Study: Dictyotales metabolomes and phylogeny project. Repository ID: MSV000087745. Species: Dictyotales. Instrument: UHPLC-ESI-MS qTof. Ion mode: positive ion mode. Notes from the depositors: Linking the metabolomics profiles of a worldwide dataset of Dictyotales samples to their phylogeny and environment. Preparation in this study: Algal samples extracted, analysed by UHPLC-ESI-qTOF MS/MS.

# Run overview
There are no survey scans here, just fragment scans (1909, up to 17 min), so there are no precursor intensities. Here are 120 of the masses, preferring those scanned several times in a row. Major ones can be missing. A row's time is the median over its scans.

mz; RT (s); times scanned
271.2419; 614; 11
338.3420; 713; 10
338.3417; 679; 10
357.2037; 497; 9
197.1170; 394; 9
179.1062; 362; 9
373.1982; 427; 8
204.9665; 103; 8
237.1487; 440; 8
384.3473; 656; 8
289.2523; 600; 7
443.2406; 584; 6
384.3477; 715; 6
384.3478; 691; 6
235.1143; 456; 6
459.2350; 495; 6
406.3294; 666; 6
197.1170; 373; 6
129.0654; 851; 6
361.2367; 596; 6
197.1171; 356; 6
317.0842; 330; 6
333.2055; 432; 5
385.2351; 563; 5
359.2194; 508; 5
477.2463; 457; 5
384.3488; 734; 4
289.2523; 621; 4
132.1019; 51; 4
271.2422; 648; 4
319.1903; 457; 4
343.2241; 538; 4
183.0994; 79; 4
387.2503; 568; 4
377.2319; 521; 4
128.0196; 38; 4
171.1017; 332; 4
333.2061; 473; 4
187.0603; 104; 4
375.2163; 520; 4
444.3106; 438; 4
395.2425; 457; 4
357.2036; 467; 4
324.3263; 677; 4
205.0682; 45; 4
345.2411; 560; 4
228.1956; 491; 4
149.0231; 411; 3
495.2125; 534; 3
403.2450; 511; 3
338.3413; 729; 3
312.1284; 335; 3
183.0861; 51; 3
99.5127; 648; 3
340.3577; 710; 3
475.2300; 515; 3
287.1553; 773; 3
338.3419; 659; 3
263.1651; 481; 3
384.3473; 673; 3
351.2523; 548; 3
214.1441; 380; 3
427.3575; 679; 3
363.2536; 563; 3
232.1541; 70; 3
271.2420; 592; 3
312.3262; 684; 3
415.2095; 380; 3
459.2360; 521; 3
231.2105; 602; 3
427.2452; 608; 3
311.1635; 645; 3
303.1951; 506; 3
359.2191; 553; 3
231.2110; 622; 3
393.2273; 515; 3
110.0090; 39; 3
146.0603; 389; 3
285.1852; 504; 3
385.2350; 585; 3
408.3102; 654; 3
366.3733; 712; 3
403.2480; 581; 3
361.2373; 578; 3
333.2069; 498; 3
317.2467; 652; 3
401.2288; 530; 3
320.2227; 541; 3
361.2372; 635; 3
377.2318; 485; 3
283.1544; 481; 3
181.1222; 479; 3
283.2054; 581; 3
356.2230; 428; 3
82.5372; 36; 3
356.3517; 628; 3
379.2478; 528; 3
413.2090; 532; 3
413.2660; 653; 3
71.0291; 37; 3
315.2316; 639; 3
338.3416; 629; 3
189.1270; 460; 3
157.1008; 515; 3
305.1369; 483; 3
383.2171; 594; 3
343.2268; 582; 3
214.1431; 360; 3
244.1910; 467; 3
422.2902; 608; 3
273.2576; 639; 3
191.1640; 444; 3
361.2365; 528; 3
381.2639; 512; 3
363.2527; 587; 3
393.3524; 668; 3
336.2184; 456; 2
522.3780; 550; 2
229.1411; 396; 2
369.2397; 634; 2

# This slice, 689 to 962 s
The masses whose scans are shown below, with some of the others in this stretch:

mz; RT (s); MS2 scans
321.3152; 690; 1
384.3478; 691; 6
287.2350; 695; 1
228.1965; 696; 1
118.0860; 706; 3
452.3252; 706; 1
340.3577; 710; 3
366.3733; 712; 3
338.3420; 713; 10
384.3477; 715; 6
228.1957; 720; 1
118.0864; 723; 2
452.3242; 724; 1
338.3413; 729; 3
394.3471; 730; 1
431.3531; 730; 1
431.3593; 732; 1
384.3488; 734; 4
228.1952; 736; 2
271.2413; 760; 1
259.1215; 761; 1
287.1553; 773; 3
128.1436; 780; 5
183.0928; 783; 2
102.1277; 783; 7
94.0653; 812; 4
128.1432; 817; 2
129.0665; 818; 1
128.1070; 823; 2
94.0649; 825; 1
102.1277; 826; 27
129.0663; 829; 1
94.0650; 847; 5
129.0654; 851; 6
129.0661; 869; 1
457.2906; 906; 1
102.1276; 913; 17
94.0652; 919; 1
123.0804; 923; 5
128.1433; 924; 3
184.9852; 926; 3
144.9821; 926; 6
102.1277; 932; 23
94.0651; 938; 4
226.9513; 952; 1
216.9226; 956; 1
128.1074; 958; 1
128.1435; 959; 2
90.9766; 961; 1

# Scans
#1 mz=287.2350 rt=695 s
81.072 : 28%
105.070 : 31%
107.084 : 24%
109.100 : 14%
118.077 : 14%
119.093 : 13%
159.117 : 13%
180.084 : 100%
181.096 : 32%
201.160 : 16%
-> Small ions: 109.100 C8H13+. No formula scored well. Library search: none.

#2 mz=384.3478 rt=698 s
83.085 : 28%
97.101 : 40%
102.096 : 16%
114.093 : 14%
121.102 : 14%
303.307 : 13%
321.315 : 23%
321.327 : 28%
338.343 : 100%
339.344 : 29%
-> The ion is C23H46NO3+.
Annotated peaks:
- 83.085 C6H11+
- 97.101 C7H13+
- 121.102 C9H13+
- 321.315 C22H41O+
- 338.343 C22H44NO+

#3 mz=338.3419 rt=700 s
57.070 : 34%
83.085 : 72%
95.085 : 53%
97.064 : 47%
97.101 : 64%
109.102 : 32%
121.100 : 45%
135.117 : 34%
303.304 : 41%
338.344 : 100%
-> Tentative: FA 22:1 amide (C22H43NO, [M+H]+). Double-bond position and branching are not determined.
Annotated peaks:
- 57.070 C4H9+
- 83.085 C6H11+
- 95.085 C7H11+
- 97.064 C6H9O+
- 97.101 C7H13+
- 121.100 C9H13+
- 135.117 C10H15+
- 303.304 C22H39+
- 338.344 precursor

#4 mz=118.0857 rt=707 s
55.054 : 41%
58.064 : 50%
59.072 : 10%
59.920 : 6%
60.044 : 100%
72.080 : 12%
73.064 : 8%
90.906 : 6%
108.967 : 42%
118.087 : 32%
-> The ion is C5H12NO2+.
Annotated peaks:
- 55.054 C4H7+
- 60.044 C2H6NO+
- 72.080 C4H10N+
- 73.064 C4H9O+
- 118.087 precursor

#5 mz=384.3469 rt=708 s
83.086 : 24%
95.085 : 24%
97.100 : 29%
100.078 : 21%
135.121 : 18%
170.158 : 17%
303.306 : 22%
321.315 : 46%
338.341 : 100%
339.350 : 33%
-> The ion is C23H46NO3+.
Annotated peaks:
- 83.086 C6H11+
- 95.085 C7H11+
- 303.306 C22H39+
- 321.315 C22H41O+
- 338.341 C22H44NO+

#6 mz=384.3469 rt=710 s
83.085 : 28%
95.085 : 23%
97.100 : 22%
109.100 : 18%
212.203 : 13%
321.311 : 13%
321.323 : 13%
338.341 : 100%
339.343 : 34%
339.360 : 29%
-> The ion is C23H46NO3+.
Annotated peaks:
- 83.085 C6H11+
- 95.085 C7H11+
- 97.100 C7H13+
- 109.100 C8H13+
- 338.341 C22H44NO+

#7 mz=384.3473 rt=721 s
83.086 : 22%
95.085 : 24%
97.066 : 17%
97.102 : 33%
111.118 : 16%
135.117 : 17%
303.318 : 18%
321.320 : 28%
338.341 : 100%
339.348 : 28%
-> The ion is C23H46NO3+.
Annotated peaks:
- 83.086 C6H11+
- 95.085 C7H11+
- 97.102 C7H13+
- 135.117 C10H15+
- 338.341 C22H44NO+

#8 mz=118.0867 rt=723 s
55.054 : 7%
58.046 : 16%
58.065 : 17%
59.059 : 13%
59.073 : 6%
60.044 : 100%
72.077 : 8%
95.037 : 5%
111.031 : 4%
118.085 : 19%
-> The ion is C5H12NO2+.
Annotated peaks:
- 55.054 C4H7+
- 58.065 C3H8N+
- 60.044 C2H6NO+

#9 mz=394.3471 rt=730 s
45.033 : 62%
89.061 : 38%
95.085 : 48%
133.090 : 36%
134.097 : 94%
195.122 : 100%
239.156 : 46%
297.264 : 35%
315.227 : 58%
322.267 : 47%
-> Small ions: 134.097 C9H12N+, 95.085 C7H11+, 45.033 C2H5O+. No formula scored well. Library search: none.

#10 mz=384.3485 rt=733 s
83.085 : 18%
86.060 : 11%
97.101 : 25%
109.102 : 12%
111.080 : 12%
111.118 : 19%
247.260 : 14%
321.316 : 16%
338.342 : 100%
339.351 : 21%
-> Likely formula C23H45NO3 ([M+H]+, ion C23H46NO3+).
Annotated peaks:
- 83.085 C6H11+
- 86.060 C4H8NO+
- 97.101 C7H13+
- 111.080 C7H11O+
- 321.316 C22H41O+
- 338.342 C22H44NO+

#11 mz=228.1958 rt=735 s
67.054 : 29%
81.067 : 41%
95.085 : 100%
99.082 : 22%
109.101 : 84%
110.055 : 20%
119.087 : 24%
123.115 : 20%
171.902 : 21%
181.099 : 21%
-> The ion is C13H26NO2+.
Structure candidates for C13H25NO2 [M+H]+, most likely first:
- 14% 1-(heptan-2-ylamino)cyclopentane-1-carboxylic acid, CCCCCC(C)NC1(C(=O)O)CCCC1
- 86% none of these
Annotated peaks:
- 67.054 C5H7+
- 95.085 C7H11+
- 109.101 C8H13+

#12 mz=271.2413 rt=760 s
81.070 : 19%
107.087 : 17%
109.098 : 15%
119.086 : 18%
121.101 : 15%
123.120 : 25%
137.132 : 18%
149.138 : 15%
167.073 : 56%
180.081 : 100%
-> Best ion formula, uncertain: C20H31+. Some main peaks are unassigned, so the spectrum may be mixed.

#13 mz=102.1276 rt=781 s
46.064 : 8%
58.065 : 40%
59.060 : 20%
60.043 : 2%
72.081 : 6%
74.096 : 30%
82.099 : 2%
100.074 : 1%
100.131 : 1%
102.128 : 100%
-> [M+H]+ of C6H15N, probably Triethylamine, CCN(CC)CC.
Structure candidates for C6H15N [M+H]+, most likely first:
- 82% Triethylamine, CCN(CC)CC
- 18% none of these
Annotated peaks:
- 46.064 C2H8N+
- 58.065 C3H8N+
- 72.081 C4H10N+
- 74.096 C4H12N+
- 102.128 precursor

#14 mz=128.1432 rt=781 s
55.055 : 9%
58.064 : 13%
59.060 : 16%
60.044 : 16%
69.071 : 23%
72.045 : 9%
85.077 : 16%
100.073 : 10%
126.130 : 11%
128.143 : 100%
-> The ion is C8H18N+. This scan alone may not settle the call.

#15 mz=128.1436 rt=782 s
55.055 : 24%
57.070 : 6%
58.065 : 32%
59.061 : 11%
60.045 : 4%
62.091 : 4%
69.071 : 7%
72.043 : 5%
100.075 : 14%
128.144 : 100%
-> Likely formula C8H17N ([M+H]+, ion C8H18N+). This scan alone may not settle the call.
Annotated peaks:
- 55.055 C4H7+
- 57.070 C4H9+
- 58.065 C3H8N+
- 128.144 precursor

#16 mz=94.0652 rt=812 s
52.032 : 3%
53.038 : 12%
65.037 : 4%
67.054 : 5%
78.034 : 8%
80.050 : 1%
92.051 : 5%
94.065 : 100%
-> The ion is C6H8N+.
Annotated peaks:
- 53.038 C4H5+
- 67.054 C5H7+
- 78.034 C5H4N+
- 80.050 C5H6N+
- 94.065 precursor

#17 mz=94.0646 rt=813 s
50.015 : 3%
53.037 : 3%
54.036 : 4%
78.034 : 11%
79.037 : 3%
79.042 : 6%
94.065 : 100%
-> Likely formula C6H7N ([M+H]+, ion C6H8N+).
Structure candidates, most likely first:
- 19% 2-Methylpyridine, Cc1ccccn1 as [M+H]+
- 12% N-Methylpyridinium, C[n+]1ccccc1 as [M]+
- 9% Aniline, Nc1ccccc1 as [M+H]+
- 8% 4-Methylpyridine, Cc1ccncc1 as [M+H]+
- 6% 3-Methylpyridine, Cc1cccnc1 as [M+H]+
- 46% none of these
Annotated peaks:
- 50.015 C4H2+•
- 78.034 C5H4N+
- 79.042 C5H5N+•
- 94.065 precursor

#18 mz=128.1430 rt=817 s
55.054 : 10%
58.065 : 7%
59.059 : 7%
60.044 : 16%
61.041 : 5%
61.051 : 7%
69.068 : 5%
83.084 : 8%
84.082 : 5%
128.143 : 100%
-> Likely formula C8H17N ([M+H]+, ion C8H18N+).

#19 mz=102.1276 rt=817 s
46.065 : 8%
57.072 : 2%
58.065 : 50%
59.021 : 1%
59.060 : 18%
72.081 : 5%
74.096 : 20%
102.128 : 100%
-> [M+H]+ of C6H15N, probably Triethylamine, CCN(CC)CC.
Structure candidates for C6H15N [M+H]+, most likely first:
- 82% Triethylamine, CCN(CC)CC
- 18% none of these
Annotated peaks:
- 46.065 C2H8N+
- 58.065 C3H8N+
- 72.081 C4H10N+
- 74.096 C4H12N+
- 102.128 precursor

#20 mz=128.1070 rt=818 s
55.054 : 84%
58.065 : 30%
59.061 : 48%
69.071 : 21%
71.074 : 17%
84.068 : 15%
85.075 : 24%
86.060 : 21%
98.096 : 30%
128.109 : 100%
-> The ion is C7H14NO+.
Annotated peaks:
- 55.054 C4H7+
- 58.065 C3H8N+
- 69.071 C5H9+
- 86.060 C4H8NO+
- 98.096 C6H12N+

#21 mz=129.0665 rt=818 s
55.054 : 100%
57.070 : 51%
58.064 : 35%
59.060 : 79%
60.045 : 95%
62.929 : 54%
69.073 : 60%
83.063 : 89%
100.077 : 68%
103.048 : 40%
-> Best ion formula, uncertain: C5H9N2O2+.

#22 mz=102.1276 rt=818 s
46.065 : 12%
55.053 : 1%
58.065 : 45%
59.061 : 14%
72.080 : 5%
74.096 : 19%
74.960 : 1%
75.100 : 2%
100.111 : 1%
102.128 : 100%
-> [M+H]+ of C6H15N, probably Triethylamine, CCN(CC)CC.
Structure candidates for C6H15N [M+H]+, most likely first:
- 82% Triethylamine, CCN(CC)CC
- 18% none of these
Annotated peaks:
- 46.065 C2H8N+
- 58.065 C3H8N+
- 72.080 C4H10N+
- 74.096 C4H12N+
- 102.128 precursor

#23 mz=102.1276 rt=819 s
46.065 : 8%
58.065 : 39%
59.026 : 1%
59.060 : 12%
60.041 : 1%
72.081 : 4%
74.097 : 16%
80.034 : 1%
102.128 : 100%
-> [M+H]+ of C6H15N, probably Triethylamine, CCN(CC)CC. Likely class: Organonitrogen compounds.
Structure candidates for C6H15N [M+H]+, most likely first:
- 82% Triethylamine, CCN(CC)CC
- 18% none of these
Annotated peaks:
- 46.065 C2H8N+
- 58.065 C3H8N+
- 72.081 C4H10N+
- 74.097 C4H12N+
- 102.128 precursor

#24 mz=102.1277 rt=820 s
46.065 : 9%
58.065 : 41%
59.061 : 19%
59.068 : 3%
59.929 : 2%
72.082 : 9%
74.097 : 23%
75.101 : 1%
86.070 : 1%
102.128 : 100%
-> [M+H]+ of C6H15N; best candidate, uncertain: Triethylamine, CCN(CC)CC. This scan alone may not settle the call.
Structure candidates for C6H15N [M+H]+, most likely first:
- 54% Triethylamine, CCN(CC)CC
- 3% hexylamine, CCCCCCN
- 43% none of these
Annotated peaks:
- 46.065 C2H8N+
- 58.065 C3H8N+
- 74.097 C4H12N+
- 102.128 precursor

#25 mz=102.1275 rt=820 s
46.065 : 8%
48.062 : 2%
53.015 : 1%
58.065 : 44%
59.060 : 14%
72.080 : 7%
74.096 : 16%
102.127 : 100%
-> [M+H]+ of C6H15N, probably Triethylamine, CCN(CC)CC. Likely class: Organonitrogen compounds.
Structure candidates for C6H15N [M+H]+, most likely first:
- 82% Triethylamine, CCN(CC)CC
- 18% none of these
Annotated peaks:
- 46.065 C2H8N+
- 58.065 C3H8N+
- 72.080 C4H10N+
- 74.096 C4H12N+
- 102.127 precursor

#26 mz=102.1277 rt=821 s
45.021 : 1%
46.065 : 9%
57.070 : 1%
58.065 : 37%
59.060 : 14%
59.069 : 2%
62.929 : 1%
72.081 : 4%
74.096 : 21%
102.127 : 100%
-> [M+H]+ of C6H15N, probably Triethylamine, CCN(CC)CC.
Structure candidates for C6H15N [M+H]+, most likely first:
- 82% Triethylamine, CCN(CC)CC
- 18% none of these
Annotated peaks:
- 46.065 C2H8N+
- 58.065 C3H8N+
- 72.081 C4H10N+
- 74.096 C4H12N+
- 102.127 precursor

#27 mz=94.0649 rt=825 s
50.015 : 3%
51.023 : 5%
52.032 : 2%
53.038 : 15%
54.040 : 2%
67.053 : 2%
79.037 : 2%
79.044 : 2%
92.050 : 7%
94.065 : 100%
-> The ion is C6H8N+. Likely class: Pyridines and derivatives.
Annotated peaks:
- 50.015 C4H2+•
- 51.023 C4H3+
- 53.038 C4H5+
- 67.053 C5H7+
- 94.065 precursor

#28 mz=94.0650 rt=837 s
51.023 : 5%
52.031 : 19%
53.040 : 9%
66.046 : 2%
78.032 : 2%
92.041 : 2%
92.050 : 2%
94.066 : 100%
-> The ion is C6H8N+.
Annotated peaks:
- 51.023 C4H3+
- 94.066 precursor

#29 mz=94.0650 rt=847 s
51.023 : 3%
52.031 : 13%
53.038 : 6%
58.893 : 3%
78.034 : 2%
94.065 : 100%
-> The ion is C6H8N+.
Annotated peaks:
- 51.023 C4H3+
- 53.038 C4H5+
- 78.034 C5H4N+
- 94.065 precursor

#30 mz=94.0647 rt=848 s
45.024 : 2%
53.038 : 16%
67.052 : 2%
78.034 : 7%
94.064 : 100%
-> The ion is C6H8N+.
Annotated peaks:
- 53.038 C4H5+
- 78.034 C5H4N+
- 94.064 precursor

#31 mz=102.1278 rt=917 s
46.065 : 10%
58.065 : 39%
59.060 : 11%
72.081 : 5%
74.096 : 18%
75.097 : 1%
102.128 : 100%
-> [M+H]+ of C6H15N, probably Triethylamine, CCN(CC)CC.
Structure candidates for C6H15N [M+H]+, most likely first:
- 82% Triethylamine, CCN(CC)CC
- 18% none of these
Annotated peaks:
- 46.065 C2H8N+
- 58.065 C3H8N+
- 72.081 C4H10N+
- 74.096 C4H12N+
- 102.128 precursor

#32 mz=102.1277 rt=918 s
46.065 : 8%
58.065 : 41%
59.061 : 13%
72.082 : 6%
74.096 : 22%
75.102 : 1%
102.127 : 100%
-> [M+H]+ of C6H15N, probably Triethylamine, CCN(CC)CC.
Structure candidates for C6H15N [M+H]+, most likely first:
- 82% Triethylamine, CCN(CC)CC
- 18% none of these
Annotated peaks:
- 46.065 C2H8N+
- 58.065 C3H8N+
- 72.082 C4H10N+
- 74.096 C4H12N+
- 102.127 precursor

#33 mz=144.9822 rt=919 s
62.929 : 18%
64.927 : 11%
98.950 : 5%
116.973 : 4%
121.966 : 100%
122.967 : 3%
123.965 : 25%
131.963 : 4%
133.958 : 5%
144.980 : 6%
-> Likely inorganic or metal-containing ion.

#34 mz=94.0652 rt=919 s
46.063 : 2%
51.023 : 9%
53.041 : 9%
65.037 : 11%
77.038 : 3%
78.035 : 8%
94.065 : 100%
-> The ion is C6H8N+. This scan alone may not settle the call.

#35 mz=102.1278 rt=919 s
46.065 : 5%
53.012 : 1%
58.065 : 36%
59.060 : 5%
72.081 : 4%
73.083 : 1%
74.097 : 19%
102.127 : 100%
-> [M+H]+ of C6H15N, probably Triethylamine, CCN(CC)CC. Likely class: Organonitrogen compounds.
Structure candidates for C6H15N [M+H]+, most likely first:
- 82% Triethylamine, CCN(CC)CC
- 18% none of these
Annotated peaks:
- 46.065 C2H8N+
- 58.065 C3H8N+
- 72.081 C4H10N+
- 74.097 C4H12N+
- 102.127 precursor

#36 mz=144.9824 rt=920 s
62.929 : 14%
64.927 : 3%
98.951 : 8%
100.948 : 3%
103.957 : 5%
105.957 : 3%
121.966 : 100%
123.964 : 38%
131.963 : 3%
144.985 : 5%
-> Likely inorganic or metal-containing ion.

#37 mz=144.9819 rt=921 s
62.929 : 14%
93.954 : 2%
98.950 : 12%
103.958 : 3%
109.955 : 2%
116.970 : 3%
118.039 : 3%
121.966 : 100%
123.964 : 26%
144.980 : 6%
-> Likely inorganic or metal-containing ion.

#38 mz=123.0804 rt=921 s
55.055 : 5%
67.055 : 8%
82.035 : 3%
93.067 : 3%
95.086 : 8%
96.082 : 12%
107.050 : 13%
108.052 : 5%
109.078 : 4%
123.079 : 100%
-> Best ion formula, uncertain: C8H11O+.
Structure candidates for C8H10O [M+H]+, most likely first:
- 14% 3-methylhepta-1,4-dien-6-yn-1-ol, C#CC=CC(C)C=CO
- 7% tetracyclo[5.1.0.01,3.04,6]octan-5-ol, OC1C2C1C1CC13CC23
- 6% 7-methylbicyclo[3.2.0]hept-3-en-6-one, CC1C(=O)C2C=CCC12
- 5% 5,7-dimethyl-6-oxabicyclo[3.1.1]hepta-1(7),2-diene, CC1=C2C=CCC1(C)O2
- 68% none of these
Annotated peaks:
- 55.055 C4H7+
- 67.055 C5H7+
- 95.086 C7H11+
- 107.050 C7H7O+
- 123.079 precursor

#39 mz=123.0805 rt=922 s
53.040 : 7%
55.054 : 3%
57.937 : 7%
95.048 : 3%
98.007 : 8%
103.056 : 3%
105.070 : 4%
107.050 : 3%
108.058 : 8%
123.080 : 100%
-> Likely formula C8H10O ([M+H]+, ion C8H11O+).

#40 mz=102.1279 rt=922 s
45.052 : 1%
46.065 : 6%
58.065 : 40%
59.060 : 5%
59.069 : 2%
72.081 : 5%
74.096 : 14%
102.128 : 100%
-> [M+H]+ of C6H15N, probably Triethylamine, CCN(CC)CC.
Structure candidates for C6H15N [M+H]+, most likely first:
- 82% Triethylamine, CCN(CC)CC
- 18% none of these
Annotated peaks:
- 46.065 C2H8N+
- 58.065 C3H8N+
- 72.081 C4H10N+
- 74.096 C4H12N+
- 102.128 precursor

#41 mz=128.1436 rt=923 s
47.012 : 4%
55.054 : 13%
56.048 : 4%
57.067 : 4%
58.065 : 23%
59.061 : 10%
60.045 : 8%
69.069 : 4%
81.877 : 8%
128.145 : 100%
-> Likely formula C8H17N ([M+H]+, ion C8H18N+).

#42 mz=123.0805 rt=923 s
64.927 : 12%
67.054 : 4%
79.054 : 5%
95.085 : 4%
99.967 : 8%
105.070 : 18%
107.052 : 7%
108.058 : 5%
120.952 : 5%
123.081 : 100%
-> The ion is C8H11O+.

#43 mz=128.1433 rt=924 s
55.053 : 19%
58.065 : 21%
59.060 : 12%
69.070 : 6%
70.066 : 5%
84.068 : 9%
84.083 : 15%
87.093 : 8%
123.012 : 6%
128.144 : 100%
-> The ion is C8H18N+. This scan alone may not settle the call.

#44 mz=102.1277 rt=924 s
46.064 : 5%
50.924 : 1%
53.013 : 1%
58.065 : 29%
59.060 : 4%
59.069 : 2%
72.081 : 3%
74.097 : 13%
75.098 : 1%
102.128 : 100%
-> [M+H]+ of C6H15N, probably Triethylamine, CCN(CC)CC.
Structure candidates for C6H15N [M+H]+, most likely first:
- 82% Triethylamine, CCN(CC)CC
- 18% none of these
Annotated peaks:
- 58.065 C3H8N+
- 72.081 C4H10N+
- 74.097 C4H12N+
- 102.128 precursor

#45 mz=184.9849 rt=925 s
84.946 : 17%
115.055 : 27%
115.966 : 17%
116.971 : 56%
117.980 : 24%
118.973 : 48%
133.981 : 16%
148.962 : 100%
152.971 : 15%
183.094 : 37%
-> Likely inorganic or metal-containing ion.

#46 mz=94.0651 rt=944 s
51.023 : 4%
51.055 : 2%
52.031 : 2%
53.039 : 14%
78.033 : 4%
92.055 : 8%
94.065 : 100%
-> The ion is C6H8N+.
Annotated peaks:
- 51.023 C4H3+
- 53.039 C4H5+
- 94.065 precursor

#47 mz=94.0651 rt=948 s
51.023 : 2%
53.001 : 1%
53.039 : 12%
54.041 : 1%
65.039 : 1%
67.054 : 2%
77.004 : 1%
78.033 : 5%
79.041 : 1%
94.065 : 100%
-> The ion is C6H8N+.
Annotated peaks:
- 51.023 C4H3+
- 53.039 C4H5+
- 65.039 C5H5+
- 67.054 C5H7+
- 94.065 precursor

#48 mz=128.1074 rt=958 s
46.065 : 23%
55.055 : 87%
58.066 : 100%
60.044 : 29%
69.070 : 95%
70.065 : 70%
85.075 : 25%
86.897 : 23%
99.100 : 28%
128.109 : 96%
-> Likely formula C7H13NO ([M+H]+, ion C7H14NO+).
Annotated peaks:
- 46.065 C2H8N+
- 55.055 C4H7+
- 58.066 C3H8N+
- 60.044 C2H6NO+
- 69.070 C5H9+
- 70.065 C4H8N+

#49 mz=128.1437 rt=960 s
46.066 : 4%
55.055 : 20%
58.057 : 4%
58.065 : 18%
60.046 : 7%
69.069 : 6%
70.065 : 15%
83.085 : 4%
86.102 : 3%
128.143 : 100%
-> Likely formula C8H17N ([M+H]+, ion C8H18N+).
Annotated peaks:
- 46.066 C2H8N+
- 55.055 C4H7+
- 58.065 C3H8N+
- 69.069 C5H9+
- 70.065 C4H8N+
- 83.085 C6H11+
- 128.143 precursor

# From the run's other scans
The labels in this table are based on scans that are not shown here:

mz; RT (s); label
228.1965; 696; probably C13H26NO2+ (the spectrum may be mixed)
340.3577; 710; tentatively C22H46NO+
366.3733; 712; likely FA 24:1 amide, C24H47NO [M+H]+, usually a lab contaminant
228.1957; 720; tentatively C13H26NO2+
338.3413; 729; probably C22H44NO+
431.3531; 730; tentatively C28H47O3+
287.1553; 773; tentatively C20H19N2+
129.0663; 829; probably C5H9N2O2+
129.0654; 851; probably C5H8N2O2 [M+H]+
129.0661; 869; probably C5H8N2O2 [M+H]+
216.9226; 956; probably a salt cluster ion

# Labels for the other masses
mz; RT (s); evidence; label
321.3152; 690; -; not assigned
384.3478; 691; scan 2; C23H46NO3+
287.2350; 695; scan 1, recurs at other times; not assigned (perhaps background, or a peak's tail)
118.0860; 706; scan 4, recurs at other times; C5H12NO2+ (perhaps background, or a peak's tail)
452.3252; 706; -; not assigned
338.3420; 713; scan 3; tentatively FA 22:1 amide or an isomer, C22H43NO [M+H]+, usually a lab contaminant
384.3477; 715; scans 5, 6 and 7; C23H46NO3+
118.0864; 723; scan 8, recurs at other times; C5H12NO2+ (perhaps background, or a peak's tail)
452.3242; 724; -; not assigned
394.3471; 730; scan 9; not assigned
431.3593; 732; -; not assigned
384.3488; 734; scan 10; probably C23H45NO3 [M+H]+
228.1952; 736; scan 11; C13H26NO2+
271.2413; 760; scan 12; tentatively C20H31+ (the spectrum may be mixed)
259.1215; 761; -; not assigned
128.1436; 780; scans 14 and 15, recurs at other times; probably C8H17N [M+H]+ (perhaps background, or a peak's tail)
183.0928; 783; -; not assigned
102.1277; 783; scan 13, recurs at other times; likely Triethylamine, C6H15N [M+H]+, usually a lab contaminant (perhaps background, or a peak's tail)
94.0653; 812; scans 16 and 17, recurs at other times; probably C6H7N [M+H]+ (perhaps background, or a peak's tail)
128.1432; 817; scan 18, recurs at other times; probably C8H17N [M+H]+ (perhaps background, or a peak's tail)
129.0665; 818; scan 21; tentatively C5H9N2O2+
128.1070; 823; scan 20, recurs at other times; C7H14NO+ (perhaps background, or a peak's tail)
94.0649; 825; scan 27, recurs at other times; C6H8N+ (perhaps background, or a peak's tail)
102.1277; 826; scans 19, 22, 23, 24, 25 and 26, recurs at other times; likely Triethylamine, C6H15N [M+H]+, usually a lab contaminant (perhaps background, or a peak's tail)
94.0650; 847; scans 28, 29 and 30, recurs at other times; C6H8N+ (perhaps background, or a peak's tail)
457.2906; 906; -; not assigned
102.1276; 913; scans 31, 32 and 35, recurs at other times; likely Triethylamine, C6H15N [M+H]+, usually a lab contaminant (perhaps background, or a peak's tail)
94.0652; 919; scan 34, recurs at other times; probably C6H8N+ (perhaps background, or a peak's tail)
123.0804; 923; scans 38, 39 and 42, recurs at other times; probably C8H10O [M+H]+ (perhaps background, or a peak's tail)
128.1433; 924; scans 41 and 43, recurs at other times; probably C8H17N [M+H]+ (perhaps background, or a peak's tail)
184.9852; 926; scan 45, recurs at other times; probably an inorganic or metal-containing ion (perhaps background, or a peak's tail)
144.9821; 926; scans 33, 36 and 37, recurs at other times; probably an inorganic or metal-containing ion (perhaps background, or a peak's tail)
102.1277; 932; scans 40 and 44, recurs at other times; likely Triethylamine, C6H15N [M+H]+, usually a lab contaminant (perhaps background, or a peak's tail)
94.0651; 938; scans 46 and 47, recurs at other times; C6H8N+ (perhaps background, or a peak's tail)
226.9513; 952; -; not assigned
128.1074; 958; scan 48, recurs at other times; probably C7H13NO [M+H]+ (perhaps background, or a peak's tail)
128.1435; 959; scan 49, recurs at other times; probably C8H17N [M+H]+ (perhaps background, or a peak's tail)
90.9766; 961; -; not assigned